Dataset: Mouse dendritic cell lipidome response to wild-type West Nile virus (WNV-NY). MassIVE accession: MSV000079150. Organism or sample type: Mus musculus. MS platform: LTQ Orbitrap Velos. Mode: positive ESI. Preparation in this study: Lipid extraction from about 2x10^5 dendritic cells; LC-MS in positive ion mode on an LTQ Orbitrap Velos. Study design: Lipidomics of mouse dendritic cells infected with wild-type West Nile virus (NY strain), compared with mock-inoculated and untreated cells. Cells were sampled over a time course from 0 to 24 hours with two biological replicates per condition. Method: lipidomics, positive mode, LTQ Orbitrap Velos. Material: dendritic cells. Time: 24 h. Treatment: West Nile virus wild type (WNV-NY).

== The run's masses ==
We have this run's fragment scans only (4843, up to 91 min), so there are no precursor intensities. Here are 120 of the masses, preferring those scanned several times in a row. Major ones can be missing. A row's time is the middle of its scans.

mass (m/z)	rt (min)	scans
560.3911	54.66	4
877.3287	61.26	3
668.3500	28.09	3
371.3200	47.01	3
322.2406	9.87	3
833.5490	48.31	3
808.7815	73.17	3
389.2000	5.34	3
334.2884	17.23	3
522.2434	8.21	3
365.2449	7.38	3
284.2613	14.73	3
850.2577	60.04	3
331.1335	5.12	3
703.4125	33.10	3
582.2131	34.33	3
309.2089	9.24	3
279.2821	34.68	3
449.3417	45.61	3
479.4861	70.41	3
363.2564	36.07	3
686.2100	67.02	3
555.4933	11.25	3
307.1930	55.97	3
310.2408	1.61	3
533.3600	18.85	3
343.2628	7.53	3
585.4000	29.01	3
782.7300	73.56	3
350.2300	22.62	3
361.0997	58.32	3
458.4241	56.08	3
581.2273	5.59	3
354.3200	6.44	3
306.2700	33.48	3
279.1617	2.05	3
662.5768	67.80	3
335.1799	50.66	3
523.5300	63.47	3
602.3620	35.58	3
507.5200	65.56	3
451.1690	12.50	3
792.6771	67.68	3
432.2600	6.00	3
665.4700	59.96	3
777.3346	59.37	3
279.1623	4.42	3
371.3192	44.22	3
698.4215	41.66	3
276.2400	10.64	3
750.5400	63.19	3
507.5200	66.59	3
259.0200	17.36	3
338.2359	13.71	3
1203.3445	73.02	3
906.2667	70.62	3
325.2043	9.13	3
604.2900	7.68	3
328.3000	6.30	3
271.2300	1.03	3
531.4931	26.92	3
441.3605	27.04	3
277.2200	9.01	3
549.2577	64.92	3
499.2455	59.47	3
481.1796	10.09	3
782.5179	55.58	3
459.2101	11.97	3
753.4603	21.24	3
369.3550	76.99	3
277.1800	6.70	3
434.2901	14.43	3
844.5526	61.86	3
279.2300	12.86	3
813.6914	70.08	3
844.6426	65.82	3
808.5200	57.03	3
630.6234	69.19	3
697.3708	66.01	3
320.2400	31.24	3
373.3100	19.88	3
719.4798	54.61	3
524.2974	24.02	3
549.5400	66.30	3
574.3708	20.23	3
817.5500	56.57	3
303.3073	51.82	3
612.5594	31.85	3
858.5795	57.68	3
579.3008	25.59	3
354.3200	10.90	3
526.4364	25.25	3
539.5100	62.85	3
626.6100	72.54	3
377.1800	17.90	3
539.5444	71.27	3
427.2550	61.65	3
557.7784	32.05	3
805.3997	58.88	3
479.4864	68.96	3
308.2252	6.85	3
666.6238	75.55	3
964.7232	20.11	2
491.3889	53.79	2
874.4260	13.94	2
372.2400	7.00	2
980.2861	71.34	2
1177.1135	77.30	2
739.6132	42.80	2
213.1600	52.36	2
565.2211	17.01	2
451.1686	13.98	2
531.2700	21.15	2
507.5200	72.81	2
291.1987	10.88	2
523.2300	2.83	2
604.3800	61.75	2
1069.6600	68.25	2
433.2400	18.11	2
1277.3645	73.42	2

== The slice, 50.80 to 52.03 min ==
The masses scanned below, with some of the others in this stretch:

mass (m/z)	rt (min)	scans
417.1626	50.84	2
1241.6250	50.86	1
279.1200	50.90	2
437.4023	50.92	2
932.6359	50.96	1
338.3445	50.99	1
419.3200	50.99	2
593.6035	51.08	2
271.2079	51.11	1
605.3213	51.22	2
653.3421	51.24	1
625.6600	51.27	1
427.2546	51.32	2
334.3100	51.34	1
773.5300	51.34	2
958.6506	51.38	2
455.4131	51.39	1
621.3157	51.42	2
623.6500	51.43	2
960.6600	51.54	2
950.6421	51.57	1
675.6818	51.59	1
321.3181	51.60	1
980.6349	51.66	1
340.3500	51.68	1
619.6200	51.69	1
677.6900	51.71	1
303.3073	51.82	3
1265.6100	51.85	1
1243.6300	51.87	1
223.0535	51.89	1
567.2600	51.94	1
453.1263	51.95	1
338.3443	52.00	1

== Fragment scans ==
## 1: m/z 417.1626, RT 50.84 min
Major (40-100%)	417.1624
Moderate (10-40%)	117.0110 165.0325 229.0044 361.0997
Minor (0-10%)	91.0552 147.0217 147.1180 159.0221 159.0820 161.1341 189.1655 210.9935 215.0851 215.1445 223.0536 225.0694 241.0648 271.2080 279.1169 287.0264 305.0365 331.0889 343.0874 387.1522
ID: [M+H]+ of C19H30O6P2; a weak lead is CC(C)(C)c1ccc(OP2OCC3(COP(O)OC3)CO2)c(C(C)(C)C)c1 or something close to it.
Chance of each structure for C19H30O6P2 [M+H]+: CC(C)(C)c1ccc(OP2OCC3(COP(O)OC3)CO2)c(C(C)(C)C)c1, p=0.35; CC(C)(C)c1cccc(C(C)(C)C)c1OP1OCC2(COP(O)OC2)CO1 (in silico), p=0.03; other, p=0.62
Peak formulas, by exact mass: 147.0217 C5H8O3P+; 147.1180 C11H15+; 159.0221 C6H8O3P+; 161.1341 C12H17+; 189.1655 C14H21+; 210.9935 C5H9O5P2+; 215.0851 C10H16O3P+; 215.1445 C15H19O+; 223.0536 C11H12O3P+; 229.0044 C5H11O6P2+; 279.1169 C15H20O3P+; 305.0365 C11H15O6P2+; 331.0889 C14H21O5P2+ (loss of C5H10O); 361.0997 C15H23O6P2+ (loss of C4H8); 387.1522 C18H29O5P2+ (loss of CH2O); 417.1624 precursor

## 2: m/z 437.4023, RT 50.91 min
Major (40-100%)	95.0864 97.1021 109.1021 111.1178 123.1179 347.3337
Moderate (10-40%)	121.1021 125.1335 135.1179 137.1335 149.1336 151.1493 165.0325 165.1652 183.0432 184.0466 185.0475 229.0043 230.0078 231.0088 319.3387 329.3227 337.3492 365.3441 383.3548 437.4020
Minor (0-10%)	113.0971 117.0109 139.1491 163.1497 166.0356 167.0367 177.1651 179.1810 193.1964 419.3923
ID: Tentative composition C28H53O3+.
Peak formulas, by exact mass: 95.0864 C7H11+; 97.1021 C7H13+; 109.1021 C8H13+; 111.1178 C8H15+; 113.0971 C7H13O+; 121.1021 C9H13+; 123.1179 C9H15+; 125.1335 C9H17+; 135.1179 C10H15+; 137.1335 C10H17+; 139.1491 C10H19+; 149.1336 C11H17+; 151.1493 C11H19+; 163.1497 C12H19+; 165.1652 C12H21+; 177.1651 C13H21+; 179.1810 C13H23+; 193.1964 C14H25+; 319.3387 C23H43+; 337.3492 C23H45O+; 347.3337 C24H43O+ (loss of C4H10O2); 365.3441 C24H45O2+ (loss of C4H8O); 383.3548 C24H47O3+ (loss of C4H6); 419.3923 C28H51O2+ (loss of H2O); 437.4020 precursor

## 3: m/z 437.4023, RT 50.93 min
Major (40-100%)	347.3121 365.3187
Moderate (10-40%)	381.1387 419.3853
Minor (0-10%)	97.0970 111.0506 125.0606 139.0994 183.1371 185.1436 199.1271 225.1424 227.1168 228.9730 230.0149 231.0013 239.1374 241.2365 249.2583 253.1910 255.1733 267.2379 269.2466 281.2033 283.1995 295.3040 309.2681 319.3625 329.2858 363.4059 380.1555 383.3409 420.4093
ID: Tentative composition C28H53O3+. This scan alone may not settle the call. Much of the strong signal is not assigned to this ion.

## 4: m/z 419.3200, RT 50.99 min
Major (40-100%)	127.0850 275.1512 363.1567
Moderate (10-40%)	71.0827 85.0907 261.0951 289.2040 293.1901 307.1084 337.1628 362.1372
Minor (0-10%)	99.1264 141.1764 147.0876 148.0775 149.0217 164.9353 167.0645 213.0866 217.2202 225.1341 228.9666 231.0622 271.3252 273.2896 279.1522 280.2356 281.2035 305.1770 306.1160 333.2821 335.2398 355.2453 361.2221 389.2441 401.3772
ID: Tentative composition C26H43O4+. This scan alone may not settle the call. Much of the strong signal is not assigned to this ion.

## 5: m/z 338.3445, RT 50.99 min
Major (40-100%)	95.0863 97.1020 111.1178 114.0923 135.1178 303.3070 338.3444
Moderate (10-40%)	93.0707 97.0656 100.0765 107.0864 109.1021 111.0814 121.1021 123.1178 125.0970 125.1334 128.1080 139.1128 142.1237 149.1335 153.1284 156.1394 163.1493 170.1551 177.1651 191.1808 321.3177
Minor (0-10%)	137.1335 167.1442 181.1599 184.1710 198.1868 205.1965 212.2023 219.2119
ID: C22H44NO+; most likely C22H43NO as [M+H]+. No structure assigned.
Peak formulas, by exact mass: 93.0707 C7H9+; 95.0863 C7H11+; 97.0656 C6H9O+; 97.1020 C7H13+; 100.0765 C5H10NO+; 107.0864 C8H11+; 109.1021 C8H13+; 111.0814 C7H11O+; 111.1178 C8H15+; 114.0923 C6H12NO+; 121.1021 C9H13+; 123.1178 C9H15+; 125.0970 C8H13O+; 125.1334 C9H17+; 128.1080 C7H14NO+; 135.1178 C10H15+; 137.1335 C10H17+; 139.1128 C9H15O+; 142.1237 C8H16NO+; 149.1335 C11H17+; 153.1284 C10H17O+; 156.1394 C9H18NO+; 163.1493 C12H19+; 167.1442 C11H19O+; 170.1551 C10H20NO+; 177.1651 C13H21+; 181.1599 C12H21O+; 184.1710 C11H22NO+; 198.1868 C12H24NO+; 212.2023 C13H26NO+; 303.3070 C22H39+ (loss of H2O + NH3); 321.3177 C22H41O+ (loss of NH3); 338.3444 precursor

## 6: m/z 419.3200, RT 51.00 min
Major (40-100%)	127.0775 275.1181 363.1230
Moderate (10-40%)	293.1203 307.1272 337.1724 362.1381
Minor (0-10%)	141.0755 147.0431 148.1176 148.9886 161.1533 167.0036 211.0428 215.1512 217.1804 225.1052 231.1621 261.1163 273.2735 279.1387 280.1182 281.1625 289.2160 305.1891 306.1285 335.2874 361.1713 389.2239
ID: Tentative composition C26H43O4+. This scan alone may not settle the call. Much of the strong signal is not assigned to this ion.

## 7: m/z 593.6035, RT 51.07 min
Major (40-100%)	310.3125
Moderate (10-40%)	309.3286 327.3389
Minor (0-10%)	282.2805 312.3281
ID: [M+H]+ of C38H76N2O2; probably CCCCCCCCCCCCCCCCCC(=O)NCCNC(=O)CCCCCCCCCCCCCCCCC or a near isomer. Likely class: Fatty Acyls.
Peak formulas, by exact mass: 309.3286 C20H41N2+; 310.3125 C20H40NO+; 312.3281 C20H42NO+; 327.3389 C20H43N2O+

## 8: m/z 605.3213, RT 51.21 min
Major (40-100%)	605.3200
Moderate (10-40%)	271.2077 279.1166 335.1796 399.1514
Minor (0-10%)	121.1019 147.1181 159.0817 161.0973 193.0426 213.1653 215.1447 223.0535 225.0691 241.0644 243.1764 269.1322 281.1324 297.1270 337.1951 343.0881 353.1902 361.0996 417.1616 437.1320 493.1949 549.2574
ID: Tentative: Bis (2,4-di-tert-butylphenyl) pentaerythritol diphosphite (C33H50O6P2, [M+H]+), CC(C)(C)c1ccc(OP2OCC3(CO2)COP(Oc2ccc(C(C)(C)C)cc2C(C)(C)C)OC3)c(C(C)(C)C)c1, or a close isomer.
Peak formulas, by exact mass: 159.0817 C11H11O+; 213.1653 C16H21+; 215.1447 C15H19O+; 223.0535 C11H12O3P+; 243.1764 C17H23O+; 271.2077 C19H27O+; 279.1166 C15H20O3P+; 335.1796 C19H28O3P+; 605.3200 precursor

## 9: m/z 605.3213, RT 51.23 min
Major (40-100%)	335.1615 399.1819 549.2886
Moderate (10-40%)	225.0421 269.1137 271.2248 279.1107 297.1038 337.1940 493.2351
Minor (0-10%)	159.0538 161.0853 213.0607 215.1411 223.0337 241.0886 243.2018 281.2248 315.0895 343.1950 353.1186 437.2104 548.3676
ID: Ion formula C33H51O6P2+; adduct and structure open. This scan alone may not settle the call.

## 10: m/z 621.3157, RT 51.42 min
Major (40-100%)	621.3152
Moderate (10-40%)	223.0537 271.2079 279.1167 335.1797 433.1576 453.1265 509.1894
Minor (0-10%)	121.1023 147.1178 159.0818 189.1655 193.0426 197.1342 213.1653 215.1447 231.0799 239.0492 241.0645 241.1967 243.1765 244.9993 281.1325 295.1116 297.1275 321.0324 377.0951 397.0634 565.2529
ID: C33H51O7P2+; most likely C33H50O7P2 as [M+H]+. No structure assigned. Likely class: Benzene and substituted derivatives.
Peak formulas, by exact mass: 147.1178 C11H15+; 159.0818 C11H11O+; 213.1653 C16H21+; 215.1447 C15H19O+; 223.0537 C11H12O3P+; 241.1967 C18H25+; 243.1765 C17H23O+; 244.9993 C5H11O7P2+; 271.2079 C19H27O+; 279.1167 C15H20O3P+; 295.1116 C15H20O4P+; 297.1275 C15H22O4P+; 335.1797 C19H28O3P+; 377.0951 C15H23O7P2+; 397.0634 C17H19O7P2+; 433.1576 C19H31O7P2+; 453.1265 C21H27O7P2+; 509.1894 C25H35O7P2+; 565.2529 C29H43O7P2+ (loss of C4H8); 621.3152 precursor

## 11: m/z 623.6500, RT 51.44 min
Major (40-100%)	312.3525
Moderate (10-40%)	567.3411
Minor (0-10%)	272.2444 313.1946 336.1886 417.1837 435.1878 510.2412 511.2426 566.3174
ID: Ranked ion formulas (unconfirmed): C40H83N2O2+ 0.11.

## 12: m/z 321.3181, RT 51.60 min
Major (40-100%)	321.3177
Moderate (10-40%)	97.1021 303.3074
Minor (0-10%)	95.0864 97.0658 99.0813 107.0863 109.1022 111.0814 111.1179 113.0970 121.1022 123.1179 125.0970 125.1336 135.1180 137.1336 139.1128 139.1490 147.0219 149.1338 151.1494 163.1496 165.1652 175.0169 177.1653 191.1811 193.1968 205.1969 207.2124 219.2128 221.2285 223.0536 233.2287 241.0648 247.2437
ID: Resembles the [M+H-H2O]+ spectrum of Lactobacillic acid (CCCCCCC1CC1CCCCCCCCCC(=O)O, m/z 279.2682); the precursor differs by +C3H6. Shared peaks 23, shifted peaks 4. That gives C22H41O+.
Peak formulas, by exact mass: 95.0864 C7H11+; 97.0658 C6H9O+; 97.1021 C7H13+; 99.0813 C6H11O+; 107.0863 C8H11+; 109.1022 C8H13+; 111.0814 C7H11O+; 111.1179 C8H15+; 113.0970 C7H13O+; 121.1022 C9H13+; 123.1179 C9H15+; 125.0970 C8H13O+; 125.1336 C9H17+; 135.1180 C10H15+; 137.1336 C10H17+; 139.1128 C9H15O+; 139.1490 C10H19+; 149.1338 C11H17+; 151.1494 C11H19+; 163.1496 C12H19+; 165.1652 C12H21+; 177.1653 C13H21+; 191.1811 C14H23+; 193.1968 C14H25+; 205.1969 C15H25+; 207.2124 C15H27+; 219.2128 C16H27+; 221.2285 C16H29+; 233.2287 C17H29+ (loss of C5H12O); 247.2437 C18H31+ (loss of C4H10O); 303.3074 C22H39+ (loss of H2O); 321.3177 precursor

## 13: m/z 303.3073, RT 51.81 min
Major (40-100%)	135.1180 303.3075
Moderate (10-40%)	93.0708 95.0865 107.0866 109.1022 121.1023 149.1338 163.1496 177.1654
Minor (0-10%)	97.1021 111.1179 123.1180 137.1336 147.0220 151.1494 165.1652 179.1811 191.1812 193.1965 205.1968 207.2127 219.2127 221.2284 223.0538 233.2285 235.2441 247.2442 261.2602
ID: Ion formula C22H39+; adduct and structure open.
Peak formulas, by exact mass: 93.0708 C7H9+; 95.0865 C7H11+; 97.1021 C7H13+; 107.0866 C8H11+; 109.1022 C8H13+; 111.1179 C8H15+; 121.1023 C9H13+; 123.1180 C9H15+; 135.1180 C10H15+; 137.1336 C10H17+; 149.1338 C11H17+; 151.1494 C11H19+; 163.1496 C12H19+; 165.1652 C12H21+; 177.1654 C13H21+; 191.1812 C14H23+; 205.1968 C15H25+ (loss of C7H14); 207.2127 C15H27+ (loss of C7H12); 219.2127 C16H27+ (loss of C6H12); 221.2284 C16H29+ (loss of C6H10); 233.2285 C17H29+ (loss of C5H10); 247.2442 C18H31+ (loss of C4H8); 261.2602 C19H33+ (loss of C3H6); 303.3075 precursor

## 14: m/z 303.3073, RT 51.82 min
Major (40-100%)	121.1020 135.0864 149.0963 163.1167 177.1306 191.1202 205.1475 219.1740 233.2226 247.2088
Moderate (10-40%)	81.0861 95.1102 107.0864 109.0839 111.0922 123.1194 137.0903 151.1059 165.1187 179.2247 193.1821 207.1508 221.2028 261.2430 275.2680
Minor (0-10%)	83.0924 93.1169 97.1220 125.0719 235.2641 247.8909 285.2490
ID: Ion formula C22H39+; adduct and structure open. This scan alone may not settle the call. Much of the strong signal is not assigned to this ion.

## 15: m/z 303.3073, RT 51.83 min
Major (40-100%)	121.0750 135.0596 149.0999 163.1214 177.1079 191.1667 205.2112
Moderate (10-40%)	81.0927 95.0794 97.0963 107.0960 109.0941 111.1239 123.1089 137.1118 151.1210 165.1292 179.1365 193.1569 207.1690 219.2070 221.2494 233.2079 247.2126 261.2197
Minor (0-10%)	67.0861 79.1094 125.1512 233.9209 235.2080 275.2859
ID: Ion formula C22H39+; adduct and structure open. This scan alone may not settle the call. Much of the strong signal is not assigned to this ion.

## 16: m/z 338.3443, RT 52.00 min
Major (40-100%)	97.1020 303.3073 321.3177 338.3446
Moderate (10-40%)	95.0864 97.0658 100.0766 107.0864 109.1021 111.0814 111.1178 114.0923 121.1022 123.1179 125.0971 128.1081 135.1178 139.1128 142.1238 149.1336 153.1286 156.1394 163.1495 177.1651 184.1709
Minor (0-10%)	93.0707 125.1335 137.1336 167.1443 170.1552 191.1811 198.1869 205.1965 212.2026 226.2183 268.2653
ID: C22H44NO+; most likely C22H43NO as [M+H]+. No structure assigned. Likely class: Fatty Acyls.
Peak formulas, by exact mass: 93.0707 C7H9+; 95.0864 C7H11+; 97.0658 C6H9O+; 97.1020 C7H13+; 100.0766 C5H10NO+; 107.0864 C8H11+; 109.1021 C8H13+; 111.0814 C7H11O+; 111.1178 C8H15+; 114.0923 C6H12NO+; 121.1022 C9H13+; 123.1179 C9H15+; 125.0971 C8H13O+; 125.1335 C9H17+; 128.1081 C7H14NO+; 135.1178 C10H15+; 137.1336 C10H17+; 139.1128 C9H15O+; 142.1238 C8H16NO+; 149.1336 C11H17+; 153.1286 C10H17O+; 156.1394 C9H18NO+; 163.1495 C12H19+; 167.1443 C11H19O+; 170.1552 C10H20NO+; 177.1651 C13H21+; 184.1709 C11H22NO+; 198.1869 C12H24NO+; 212.2026 C13H26NO+; 226.2183 C14H28NO+; 268.2653 C17H34NO+ (loss of C5H10); 303.3073 C22H39+ (loss of H2O + NH3); 321.3177 C22H41O+ (loss of NH3); 338.3446 precursor

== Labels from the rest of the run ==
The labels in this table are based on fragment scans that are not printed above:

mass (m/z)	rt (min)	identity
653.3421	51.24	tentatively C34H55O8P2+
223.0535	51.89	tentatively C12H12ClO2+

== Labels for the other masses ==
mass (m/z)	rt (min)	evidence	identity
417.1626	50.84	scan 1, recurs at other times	tentatively CC(C)(C)c1ccc(OP2OCC3(COP(O)OC3)CO2)c(C(C)(C)C)c1 or an isomer, C19H30O6P2 [M+H]+, usually a lab contaminant (perhaps background, or a peak's tail)
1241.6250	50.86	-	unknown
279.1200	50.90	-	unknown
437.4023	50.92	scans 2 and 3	tentatively C28H53O3+
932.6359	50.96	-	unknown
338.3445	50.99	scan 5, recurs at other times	probably C22H43NO [M+H]+ (perhaps background, or a peak's tail)
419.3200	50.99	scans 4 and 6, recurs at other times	tentatively C26H43O4+ (the spectrum may be mixed) (perhaps background, or a peak's tail)
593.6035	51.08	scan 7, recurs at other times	likely CCCCCCCCCCCCCCCCCC(=O)NCCNC(=O)CCCCCCCCCCCCCCCCC or an isomer, C38H76N2O2 [M+H]+, usually a lab contaminant (perhaps background, or a peak's tail)
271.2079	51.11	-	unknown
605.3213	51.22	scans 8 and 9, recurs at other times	tentatively Bis (2,4-di-tert-butylphenyl) pentaerythritol diphosphite or an isomer, C33H50O6P2 [M+H]+, usually a lab contaminant (perhaps background, or a peak's tail)
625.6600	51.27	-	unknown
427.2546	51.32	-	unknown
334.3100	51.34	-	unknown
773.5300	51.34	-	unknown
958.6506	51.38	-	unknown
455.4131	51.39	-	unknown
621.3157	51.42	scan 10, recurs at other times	probably C33H50O7P2 [M+H]+ (perhaps background, or a peak's tail)
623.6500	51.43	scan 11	unknown
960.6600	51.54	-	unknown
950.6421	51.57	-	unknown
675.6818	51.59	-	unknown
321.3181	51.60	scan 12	C22H41O+
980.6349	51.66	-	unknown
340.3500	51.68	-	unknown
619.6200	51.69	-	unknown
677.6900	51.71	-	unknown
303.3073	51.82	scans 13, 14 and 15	C22H39+
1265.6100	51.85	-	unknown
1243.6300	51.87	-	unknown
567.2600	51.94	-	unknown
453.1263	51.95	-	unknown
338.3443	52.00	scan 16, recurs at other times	probably C22H43NO [M+H]+ (perhaps background, or a peak's tail)